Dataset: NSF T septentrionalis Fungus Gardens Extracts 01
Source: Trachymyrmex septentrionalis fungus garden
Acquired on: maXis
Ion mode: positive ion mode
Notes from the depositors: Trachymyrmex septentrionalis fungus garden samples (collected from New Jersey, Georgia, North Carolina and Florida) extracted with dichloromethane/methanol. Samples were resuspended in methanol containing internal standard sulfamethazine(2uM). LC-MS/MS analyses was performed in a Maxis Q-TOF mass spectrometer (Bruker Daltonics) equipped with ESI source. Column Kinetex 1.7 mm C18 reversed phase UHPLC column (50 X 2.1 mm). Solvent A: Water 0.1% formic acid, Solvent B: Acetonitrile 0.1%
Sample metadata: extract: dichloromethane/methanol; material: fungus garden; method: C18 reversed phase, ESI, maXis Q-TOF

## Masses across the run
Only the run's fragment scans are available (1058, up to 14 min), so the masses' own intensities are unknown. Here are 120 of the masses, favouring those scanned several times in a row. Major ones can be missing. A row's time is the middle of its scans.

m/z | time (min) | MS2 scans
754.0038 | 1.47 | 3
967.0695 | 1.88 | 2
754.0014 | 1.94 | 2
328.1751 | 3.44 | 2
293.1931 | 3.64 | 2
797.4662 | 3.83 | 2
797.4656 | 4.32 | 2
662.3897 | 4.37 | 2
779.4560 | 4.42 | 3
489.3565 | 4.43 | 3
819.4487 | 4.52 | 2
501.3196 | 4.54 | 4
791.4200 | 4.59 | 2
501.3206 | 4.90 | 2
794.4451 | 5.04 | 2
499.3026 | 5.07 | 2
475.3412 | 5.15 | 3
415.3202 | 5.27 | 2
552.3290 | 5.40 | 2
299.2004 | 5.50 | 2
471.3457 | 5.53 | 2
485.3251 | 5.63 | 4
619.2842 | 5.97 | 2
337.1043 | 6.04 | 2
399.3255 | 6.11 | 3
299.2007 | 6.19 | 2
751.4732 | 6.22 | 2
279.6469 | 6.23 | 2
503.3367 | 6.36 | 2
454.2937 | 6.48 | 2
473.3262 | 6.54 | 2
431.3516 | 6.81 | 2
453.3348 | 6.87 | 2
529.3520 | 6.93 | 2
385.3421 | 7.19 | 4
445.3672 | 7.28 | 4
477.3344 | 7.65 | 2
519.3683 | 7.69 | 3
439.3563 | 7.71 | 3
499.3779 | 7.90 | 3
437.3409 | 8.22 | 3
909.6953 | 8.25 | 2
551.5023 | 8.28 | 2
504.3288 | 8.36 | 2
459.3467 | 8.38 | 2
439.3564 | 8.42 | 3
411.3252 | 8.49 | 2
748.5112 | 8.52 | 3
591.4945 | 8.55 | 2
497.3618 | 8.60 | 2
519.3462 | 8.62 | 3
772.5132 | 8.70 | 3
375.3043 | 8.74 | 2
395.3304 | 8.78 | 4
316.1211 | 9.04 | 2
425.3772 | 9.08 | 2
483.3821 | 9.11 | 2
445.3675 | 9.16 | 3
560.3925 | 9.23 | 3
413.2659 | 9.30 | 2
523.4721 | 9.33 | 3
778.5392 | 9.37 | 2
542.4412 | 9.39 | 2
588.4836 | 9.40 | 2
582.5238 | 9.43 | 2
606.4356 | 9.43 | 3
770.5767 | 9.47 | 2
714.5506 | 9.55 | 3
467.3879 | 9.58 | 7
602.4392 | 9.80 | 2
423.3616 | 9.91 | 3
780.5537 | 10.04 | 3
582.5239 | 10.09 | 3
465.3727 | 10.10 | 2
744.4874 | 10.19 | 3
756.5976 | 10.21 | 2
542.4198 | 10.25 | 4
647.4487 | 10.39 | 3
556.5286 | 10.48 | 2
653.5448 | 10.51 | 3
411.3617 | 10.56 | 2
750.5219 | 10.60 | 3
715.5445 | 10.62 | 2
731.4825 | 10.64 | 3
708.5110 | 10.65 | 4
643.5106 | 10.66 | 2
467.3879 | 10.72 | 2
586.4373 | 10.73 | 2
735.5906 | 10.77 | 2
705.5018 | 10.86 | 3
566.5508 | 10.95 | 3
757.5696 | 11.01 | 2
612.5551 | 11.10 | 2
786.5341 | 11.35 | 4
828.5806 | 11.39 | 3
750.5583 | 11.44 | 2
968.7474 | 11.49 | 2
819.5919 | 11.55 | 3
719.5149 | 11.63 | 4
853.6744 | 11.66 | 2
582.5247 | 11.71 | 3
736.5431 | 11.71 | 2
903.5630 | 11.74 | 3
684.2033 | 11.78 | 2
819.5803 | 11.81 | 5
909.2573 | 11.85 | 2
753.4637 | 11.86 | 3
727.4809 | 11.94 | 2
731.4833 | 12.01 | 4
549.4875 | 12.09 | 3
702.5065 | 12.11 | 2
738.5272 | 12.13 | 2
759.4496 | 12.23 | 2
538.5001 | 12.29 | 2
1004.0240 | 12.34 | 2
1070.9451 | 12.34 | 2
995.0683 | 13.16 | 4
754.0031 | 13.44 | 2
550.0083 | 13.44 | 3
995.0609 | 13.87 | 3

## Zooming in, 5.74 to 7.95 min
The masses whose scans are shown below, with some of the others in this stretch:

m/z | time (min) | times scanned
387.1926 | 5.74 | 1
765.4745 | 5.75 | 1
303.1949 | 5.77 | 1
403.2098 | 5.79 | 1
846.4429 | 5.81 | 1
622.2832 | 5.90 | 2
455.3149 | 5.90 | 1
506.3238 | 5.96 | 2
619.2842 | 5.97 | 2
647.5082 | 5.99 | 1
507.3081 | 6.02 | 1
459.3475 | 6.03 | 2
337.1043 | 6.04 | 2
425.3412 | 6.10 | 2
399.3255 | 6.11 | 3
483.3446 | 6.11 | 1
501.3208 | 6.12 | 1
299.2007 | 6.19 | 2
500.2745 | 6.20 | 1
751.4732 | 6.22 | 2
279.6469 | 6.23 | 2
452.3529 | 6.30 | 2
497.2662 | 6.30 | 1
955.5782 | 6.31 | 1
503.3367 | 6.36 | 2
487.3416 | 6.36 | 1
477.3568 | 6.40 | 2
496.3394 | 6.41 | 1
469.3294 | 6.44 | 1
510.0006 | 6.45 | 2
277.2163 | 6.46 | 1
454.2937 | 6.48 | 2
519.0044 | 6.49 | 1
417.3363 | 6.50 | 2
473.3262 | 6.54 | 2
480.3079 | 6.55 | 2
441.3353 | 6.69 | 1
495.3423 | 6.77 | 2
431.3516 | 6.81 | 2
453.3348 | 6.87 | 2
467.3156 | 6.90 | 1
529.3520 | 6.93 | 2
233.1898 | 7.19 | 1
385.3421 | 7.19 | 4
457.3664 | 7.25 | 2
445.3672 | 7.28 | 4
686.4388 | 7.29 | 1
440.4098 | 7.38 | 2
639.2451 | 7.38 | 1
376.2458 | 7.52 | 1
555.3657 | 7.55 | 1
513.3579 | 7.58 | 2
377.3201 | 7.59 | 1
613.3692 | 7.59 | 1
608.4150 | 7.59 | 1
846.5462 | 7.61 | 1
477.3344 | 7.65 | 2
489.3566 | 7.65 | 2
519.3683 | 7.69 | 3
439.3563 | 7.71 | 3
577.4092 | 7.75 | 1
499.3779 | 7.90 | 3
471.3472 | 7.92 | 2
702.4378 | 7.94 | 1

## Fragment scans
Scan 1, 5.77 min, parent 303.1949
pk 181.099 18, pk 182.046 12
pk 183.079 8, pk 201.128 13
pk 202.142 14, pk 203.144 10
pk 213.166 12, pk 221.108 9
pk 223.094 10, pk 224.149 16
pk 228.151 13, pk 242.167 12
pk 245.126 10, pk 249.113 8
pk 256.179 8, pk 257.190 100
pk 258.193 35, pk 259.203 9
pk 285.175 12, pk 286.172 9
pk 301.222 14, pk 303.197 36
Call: Assigned product ions: 257.190 C18H25O+, 203.144 C14H19O+, 201.128 C14H17O+. The ion is C19H27O3+.

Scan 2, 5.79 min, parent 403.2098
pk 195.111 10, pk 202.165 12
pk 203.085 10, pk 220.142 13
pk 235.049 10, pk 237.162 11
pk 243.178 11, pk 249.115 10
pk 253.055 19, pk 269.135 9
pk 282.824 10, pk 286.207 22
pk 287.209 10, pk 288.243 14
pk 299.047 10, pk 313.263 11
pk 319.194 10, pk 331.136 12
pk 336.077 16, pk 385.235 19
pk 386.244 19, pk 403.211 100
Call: Best ion formula, uncertain: C21H32NaO6+. A better scan would help confirm this.

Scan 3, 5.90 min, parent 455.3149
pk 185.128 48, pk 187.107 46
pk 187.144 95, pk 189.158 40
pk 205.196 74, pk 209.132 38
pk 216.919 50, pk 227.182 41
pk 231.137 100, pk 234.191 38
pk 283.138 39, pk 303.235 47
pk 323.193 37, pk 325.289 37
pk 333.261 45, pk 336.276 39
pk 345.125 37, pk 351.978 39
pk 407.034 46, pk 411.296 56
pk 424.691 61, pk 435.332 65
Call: Best ion formula, uncertain: C29H43O4+. Much of the strong signal is not assigned to this ion.

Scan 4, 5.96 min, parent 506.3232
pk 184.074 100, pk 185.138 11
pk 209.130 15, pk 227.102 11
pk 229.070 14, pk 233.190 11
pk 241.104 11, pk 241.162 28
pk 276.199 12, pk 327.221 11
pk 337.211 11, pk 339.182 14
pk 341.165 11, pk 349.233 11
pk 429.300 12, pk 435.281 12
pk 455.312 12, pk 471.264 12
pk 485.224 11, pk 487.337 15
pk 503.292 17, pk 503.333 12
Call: Assigned product ions: 233.190 C16H25O+, 209.130 C9H22O3P+, 184.074 C5H15NO4P+. Best ion formula, uncertain: C25H49NO7P+.

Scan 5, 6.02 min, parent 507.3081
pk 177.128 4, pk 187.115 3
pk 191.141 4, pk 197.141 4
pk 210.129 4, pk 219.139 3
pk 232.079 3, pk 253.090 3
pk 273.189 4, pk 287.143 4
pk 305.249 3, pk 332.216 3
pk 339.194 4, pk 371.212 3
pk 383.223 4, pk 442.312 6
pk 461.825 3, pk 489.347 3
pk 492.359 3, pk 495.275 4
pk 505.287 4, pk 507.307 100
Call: The ion is C30H44NaO5+. This ion alone may not settle the call.

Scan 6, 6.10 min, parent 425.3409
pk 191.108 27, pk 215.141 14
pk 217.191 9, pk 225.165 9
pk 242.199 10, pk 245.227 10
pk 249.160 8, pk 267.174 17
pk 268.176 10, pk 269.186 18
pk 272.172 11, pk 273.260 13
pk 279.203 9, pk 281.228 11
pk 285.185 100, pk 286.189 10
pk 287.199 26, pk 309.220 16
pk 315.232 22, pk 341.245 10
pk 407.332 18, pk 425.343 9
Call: Assigned ions: 407.332 C29H43O+, 315.232 C21H31O2+, 309.220 C22H29O+, 285.185 C19H25O2+, 267.174 C19H23O+, 245.227 C18H29+. The ion is C29H45O2+. Likely class: Steroids and steroid derivatives.

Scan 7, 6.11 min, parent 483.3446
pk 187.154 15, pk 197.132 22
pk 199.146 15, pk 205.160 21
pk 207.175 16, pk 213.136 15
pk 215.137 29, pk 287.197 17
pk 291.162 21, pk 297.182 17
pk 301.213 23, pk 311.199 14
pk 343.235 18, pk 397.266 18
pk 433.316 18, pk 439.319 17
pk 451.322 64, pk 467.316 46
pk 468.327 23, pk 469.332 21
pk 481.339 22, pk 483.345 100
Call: Best ion formula, uncertain: C29H48NaO4+. This ion alone may not settle the call.

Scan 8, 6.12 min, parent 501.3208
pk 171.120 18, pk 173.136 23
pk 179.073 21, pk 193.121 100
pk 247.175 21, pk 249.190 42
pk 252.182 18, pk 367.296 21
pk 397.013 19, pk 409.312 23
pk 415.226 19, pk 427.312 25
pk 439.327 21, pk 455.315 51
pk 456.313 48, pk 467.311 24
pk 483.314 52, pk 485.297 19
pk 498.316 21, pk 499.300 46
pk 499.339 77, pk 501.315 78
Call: Neutral losses: CH2O2 to 455.315.

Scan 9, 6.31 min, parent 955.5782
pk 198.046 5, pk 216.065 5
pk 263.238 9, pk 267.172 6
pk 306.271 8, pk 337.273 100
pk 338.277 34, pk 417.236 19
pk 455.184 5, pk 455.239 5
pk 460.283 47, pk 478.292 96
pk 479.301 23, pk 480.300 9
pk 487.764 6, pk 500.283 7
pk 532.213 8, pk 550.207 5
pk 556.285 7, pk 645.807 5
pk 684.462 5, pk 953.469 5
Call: Fragments: 478.292 C23H45NO7P+, 337.273 C21H37O3+, 263.238 C18H31O+. Best ion formula, uncertain: C46H89N2O14P2+. Likely class: Glycerophospholipids.

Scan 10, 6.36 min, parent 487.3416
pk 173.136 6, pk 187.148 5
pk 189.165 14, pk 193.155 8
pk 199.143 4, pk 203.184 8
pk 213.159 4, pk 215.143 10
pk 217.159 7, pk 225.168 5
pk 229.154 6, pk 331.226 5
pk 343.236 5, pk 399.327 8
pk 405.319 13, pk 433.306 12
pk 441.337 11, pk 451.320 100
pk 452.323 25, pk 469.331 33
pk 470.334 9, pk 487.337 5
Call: Fragments: 469.331 C30H45O4+, 451.320 C30H43O3+, 441.337 C29H45O3+. The ion is C30H47O5+.

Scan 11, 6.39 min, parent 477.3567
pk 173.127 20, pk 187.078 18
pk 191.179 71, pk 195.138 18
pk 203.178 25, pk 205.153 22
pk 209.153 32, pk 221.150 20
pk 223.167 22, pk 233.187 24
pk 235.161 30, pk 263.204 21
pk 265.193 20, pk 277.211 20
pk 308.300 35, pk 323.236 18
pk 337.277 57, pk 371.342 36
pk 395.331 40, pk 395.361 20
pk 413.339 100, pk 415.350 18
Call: Fragment formulas: 395.331 C28H43O+, 209.153 C13H21O2+, 191.179 C14H23+. The ion is C29H49O5+. Much of the strong signal is not assigned to this ion.

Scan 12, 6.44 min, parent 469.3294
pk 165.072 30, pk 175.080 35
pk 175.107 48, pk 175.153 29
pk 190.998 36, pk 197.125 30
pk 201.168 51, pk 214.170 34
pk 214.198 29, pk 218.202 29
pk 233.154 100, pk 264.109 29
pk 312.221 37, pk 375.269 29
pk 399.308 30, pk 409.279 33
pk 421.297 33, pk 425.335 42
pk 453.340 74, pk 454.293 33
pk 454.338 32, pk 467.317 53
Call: Best ion formula, uncertain: C30H45O4+. A better scan would help confirm this. Much of the strong signal is not assigned to this ion.

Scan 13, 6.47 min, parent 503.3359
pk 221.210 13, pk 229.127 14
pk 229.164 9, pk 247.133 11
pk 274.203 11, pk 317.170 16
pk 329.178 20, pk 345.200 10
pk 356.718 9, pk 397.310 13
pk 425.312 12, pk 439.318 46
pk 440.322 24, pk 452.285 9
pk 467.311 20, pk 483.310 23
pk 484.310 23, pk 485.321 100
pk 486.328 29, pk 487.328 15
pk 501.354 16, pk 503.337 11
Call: Fragment formulas: 397.310 C27H41O2+, 247.133 C15H19O3+. Best ion formula, uncertain: C30H47O6+.

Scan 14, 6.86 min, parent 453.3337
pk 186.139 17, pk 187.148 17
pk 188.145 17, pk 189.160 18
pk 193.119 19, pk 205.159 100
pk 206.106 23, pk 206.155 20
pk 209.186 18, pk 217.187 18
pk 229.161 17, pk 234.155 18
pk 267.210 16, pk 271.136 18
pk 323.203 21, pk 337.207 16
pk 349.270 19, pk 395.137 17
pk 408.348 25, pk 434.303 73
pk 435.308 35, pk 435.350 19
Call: Best ion formula, uncertain: C30H45O3+. A better scan would help confirm this. Much of the strong signal is not assigned to this ion.

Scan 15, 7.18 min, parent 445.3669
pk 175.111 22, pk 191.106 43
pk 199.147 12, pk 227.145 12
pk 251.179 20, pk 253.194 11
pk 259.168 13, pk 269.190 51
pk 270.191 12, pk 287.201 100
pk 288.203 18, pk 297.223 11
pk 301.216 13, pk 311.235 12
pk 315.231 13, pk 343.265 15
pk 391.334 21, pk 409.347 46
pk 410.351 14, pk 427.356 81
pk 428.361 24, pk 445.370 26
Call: Peaks explained: 427.356 C29H47O2+, 409.347 C29H45O+, 391.334 C29H43+, 287.201 C19H27O2+, 191.106 C12H15O2+, 175.111 C12H15O+. Ion C29H49O3+, likely [M+H]+ of C29H48O3; structure open. Likely class: Steroids and steroid derivatives.

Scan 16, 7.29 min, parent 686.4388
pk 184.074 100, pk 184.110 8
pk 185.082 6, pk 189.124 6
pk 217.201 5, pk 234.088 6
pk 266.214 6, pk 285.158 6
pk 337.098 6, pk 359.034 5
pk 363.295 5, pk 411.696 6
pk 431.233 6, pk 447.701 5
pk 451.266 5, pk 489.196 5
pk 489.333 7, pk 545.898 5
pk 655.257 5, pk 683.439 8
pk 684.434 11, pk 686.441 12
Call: Assigned product ions: 184.110 C6H19NO3P+, 184.074 C5H15NO4P+. Best ion formula, uncertain: C36H65NO9P+. Likely class: Glycerophospholipids.

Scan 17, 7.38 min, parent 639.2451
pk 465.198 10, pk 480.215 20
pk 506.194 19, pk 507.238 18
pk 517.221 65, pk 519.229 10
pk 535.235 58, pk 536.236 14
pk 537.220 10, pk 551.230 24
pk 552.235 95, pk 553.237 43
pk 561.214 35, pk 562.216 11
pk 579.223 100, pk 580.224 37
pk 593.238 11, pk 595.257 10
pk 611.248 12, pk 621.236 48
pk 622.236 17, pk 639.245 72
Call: Peaks explained: 621.236 C35H33N4O7+, 579.223 C33H31N4O6+, 561.214 C33H29N4O5+. Ion C35H35N4O8+, likely [M+H]+ of C35H34N4O8; structure open. Likely class: Tetrapyrroles and derivatives.

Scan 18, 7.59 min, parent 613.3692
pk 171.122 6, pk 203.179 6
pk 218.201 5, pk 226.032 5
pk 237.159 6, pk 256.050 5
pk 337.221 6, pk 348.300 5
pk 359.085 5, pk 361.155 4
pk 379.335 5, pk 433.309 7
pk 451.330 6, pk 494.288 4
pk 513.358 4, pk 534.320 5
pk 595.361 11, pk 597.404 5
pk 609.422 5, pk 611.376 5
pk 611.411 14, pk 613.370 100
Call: Best ion formula, uncertain: C34H54NaO8+. A better scan would help confirm this.

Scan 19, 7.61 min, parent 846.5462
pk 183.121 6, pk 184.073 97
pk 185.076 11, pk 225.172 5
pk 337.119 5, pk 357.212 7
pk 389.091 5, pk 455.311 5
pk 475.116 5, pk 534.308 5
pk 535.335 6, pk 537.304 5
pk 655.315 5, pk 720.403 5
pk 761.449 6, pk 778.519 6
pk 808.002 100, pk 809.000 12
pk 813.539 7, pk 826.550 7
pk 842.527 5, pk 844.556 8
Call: Best ion formula, uncertain: C44H81NO12P+. Much of the strong signal is not assigned to this ion.

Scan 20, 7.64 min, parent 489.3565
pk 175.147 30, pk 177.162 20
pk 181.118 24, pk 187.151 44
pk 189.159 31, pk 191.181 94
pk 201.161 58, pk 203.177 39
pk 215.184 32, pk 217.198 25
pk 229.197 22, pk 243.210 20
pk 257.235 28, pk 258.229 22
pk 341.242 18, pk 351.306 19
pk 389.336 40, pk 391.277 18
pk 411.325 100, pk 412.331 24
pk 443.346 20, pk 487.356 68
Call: Assigned ions: 411.325 C28H43O2+, 175.147 C13H19+. The ion is C30H49O5+. Much of the strong signal is not assigned to this ion.

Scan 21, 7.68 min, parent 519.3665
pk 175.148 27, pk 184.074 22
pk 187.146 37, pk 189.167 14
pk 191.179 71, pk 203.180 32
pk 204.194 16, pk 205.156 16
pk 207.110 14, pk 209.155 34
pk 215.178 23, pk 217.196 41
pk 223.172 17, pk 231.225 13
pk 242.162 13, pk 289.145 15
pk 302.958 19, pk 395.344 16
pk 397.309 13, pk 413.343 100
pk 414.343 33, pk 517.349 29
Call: Assigned ions: 397.309 C27H41O2+, 217.196 C16H25+, 215.178 C16H23+, 191.179 C14H23+, 175.148 C13H19+. The ion is C31H51O6+.

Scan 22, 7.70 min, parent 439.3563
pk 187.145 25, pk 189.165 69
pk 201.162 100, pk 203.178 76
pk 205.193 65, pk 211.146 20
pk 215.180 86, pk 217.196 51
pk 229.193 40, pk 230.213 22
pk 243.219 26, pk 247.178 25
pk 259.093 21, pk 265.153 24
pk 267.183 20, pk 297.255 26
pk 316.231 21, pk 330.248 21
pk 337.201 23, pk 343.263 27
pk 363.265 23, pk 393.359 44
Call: Assigned ions: 343.263 C23H35O2+, 217.196 C16H25+, 215.180 C16H23+. Best ion formula, uncertain: C30H47O2+. Much of the strong signal is not assigned to this ion.

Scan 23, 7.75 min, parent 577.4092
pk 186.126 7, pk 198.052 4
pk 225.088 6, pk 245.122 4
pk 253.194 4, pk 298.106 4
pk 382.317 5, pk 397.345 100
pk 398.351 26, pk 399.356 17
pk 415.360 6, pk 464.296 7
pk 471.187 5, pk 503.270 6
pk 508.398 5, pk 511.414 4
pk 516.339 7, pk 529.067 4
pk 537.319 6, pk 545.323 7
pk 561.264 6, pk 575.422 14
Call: Neutral losses: C6H12O6 to 397.345. Fragments: 397.345 C28H45O+, 253.194 C19H25+. Best ion formula, uncertain: C34H57O7+.
Structure candidates for C34H56O7 [M+H]+, most likely first: 0.18 CC1CCC2(CC3CC4C5CCC6CC(OC7OC(CO)C(O)C(O)C7O)CCC6(C)C5CCC4(C)C3C2C)OC1; 0.13 CC(C)C(C)CCC(C)C1CCC2C3CC=C4CC(OC5OC(CO)C(O)C(O)C5O)CCC4(C)C3C(=O)CC12C; 0.69 none of these

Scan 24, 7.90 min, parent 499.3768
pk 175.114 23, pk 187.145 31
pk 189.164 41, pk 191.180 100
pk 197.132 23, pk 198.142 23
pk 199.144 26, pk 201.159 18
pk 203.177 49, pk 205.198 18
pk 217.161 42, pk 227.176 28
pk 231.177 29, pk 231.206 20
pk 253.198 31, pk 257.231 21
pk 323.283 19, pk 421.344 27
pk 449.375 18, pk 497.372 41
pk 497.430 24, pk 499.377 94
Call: Assigned ions: 421.344 C30H45O+, 189.164 C14H21+. Best ion formula, uncertain: C32H51O4+. Much of the strong signal is not assigned to this ion.

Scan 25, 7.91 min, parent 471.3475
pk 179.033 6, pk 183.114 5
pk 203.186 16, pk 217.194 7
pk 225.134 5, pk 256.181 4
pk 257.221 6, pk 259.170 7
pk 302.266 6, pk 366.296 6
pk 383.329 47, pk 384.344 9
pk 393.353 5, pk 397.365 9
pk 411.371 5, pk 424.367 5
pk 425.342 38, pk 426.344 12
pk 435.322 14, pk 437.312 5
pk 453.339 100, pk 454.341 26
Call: Neutral losses: H2O to 453.339, CH2O2 to 425.342. Fragment formulas: 425.342 C29H45O2+, 383.329 C27H43O+. The ion is C30H47O4+.

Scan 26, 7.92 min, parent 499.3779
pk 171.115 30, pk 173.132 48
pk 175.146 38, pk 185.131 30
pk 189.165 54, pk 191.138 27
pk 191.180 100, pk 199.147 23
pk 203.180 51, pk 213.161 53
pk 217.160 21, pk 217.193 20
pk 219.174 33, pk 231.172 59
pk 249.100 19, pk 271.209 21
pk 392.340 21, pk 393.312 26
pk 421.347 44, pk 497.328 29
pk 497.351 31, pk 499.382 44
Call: Fragment formulas: 421.347 C30H45O+, 203.180 C15H23+, 191.180 C14H23+, 173.132 C13H17+. The ion is C32H51O4+.

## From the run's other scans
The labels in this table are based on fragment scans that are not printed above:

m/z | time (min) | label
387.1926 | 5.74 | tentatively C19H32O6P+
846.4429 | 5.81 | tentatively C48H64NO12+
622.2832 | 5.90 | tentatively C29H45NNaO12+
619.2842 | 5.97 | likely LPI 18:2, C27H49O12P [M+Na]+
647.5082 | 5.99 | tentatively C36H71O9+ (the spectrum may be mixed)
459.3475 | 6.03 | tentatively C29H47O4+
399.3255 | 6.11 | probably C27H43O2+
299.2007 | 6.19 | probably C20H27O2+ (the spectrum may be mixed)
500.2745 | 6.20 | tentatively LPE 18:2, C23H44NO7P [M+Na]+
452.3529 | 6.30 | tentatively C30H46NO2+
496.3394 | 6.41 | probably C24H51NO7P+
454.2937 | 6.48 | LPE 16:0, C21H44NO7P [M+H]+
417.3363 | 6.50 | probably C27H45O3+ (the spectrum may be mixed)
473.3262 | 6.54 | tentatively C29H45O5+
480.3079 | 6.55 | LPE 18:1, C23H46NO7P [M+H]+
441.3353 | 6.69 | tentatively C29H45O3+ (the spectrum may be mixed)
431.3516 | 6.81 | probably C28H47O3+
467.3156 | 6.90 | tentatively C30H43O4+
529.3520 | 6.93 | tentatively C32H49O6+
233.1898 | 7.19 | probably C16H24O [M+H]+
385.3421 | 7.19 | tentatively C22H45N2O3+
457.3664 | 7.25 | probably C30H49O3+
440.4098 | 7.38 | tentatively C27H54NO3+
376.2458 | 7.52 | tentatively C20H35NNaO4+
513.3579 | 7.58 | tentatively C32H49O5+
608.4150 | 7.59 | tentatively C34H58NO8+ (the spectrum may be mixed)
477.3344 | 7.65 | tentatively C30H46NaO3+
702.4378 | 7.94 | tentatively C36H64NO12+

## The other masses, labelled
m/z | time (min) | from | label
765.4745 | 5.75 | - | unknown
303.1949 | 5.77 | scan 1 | C19H27O3+
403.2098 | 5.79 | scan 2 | tentatively C21H32NaO6+
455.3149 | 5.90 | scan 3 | tentatively C29H43O4+ (the spectrum may be mixed)
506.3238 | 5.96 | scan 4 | tentatively C25H49NO7P+
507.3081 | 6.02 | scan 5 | probably C30H44NaO5+
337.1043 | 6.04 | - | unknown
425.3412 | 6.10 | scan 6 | C29H45O2+
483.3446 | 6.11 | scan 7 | tentatively C29H48NaO4+
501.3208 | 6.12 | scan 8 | unknown
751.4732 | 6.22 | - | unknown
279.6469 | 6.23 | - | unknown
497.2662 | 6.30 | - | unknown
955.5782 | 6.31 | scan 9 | tentatively C46H89N2O14P2+
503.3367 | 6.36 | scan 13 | tentatively C30H47O6+
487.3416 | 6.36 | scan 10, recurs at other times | C30H47O5+ (perhaps background, or a peak's tail)
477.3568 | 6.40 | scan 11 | probably C29H49O5+ (the spectrum may be mixed)
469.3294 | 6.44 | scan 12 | tentatively C30H45O4+ (the spectrum may be mixed)
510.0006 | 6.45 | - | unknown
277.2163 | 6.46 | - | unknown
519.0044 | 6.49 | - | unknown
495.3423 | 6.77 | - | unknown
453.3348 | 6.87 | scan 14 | tentatively C30H45O3+ (the spectrum may be mixed)
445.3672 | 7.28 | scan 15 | probably C29H48O3 [M+H]+
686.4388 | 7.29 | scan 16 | tentatively C36H65NO9P+
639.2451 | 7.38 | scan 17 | probably C35H34N4O8 [M+H]+
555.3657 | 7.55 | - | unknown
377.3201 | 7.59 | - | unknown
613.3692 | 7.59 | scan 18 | tentatively C34H54NaO8+
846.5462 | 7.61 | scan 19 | tentatively C44H81NO12P+ (the spectrum may be mixed)
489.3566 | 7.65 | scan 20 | probably C30H49O5+ (the spectrum may be mixed)
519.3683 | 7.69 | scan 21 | probably C31H51O6+
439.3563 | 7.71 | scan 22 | tentatively C30H47O2+ (the spectrum may be mixed)
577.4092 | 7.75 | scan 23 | tentatively C34H57O7+
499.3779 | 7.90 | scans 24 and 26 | tentatively C32H51O4+ (the spectrum may be mixed)
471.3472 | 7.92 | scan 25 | probably C30H47O4+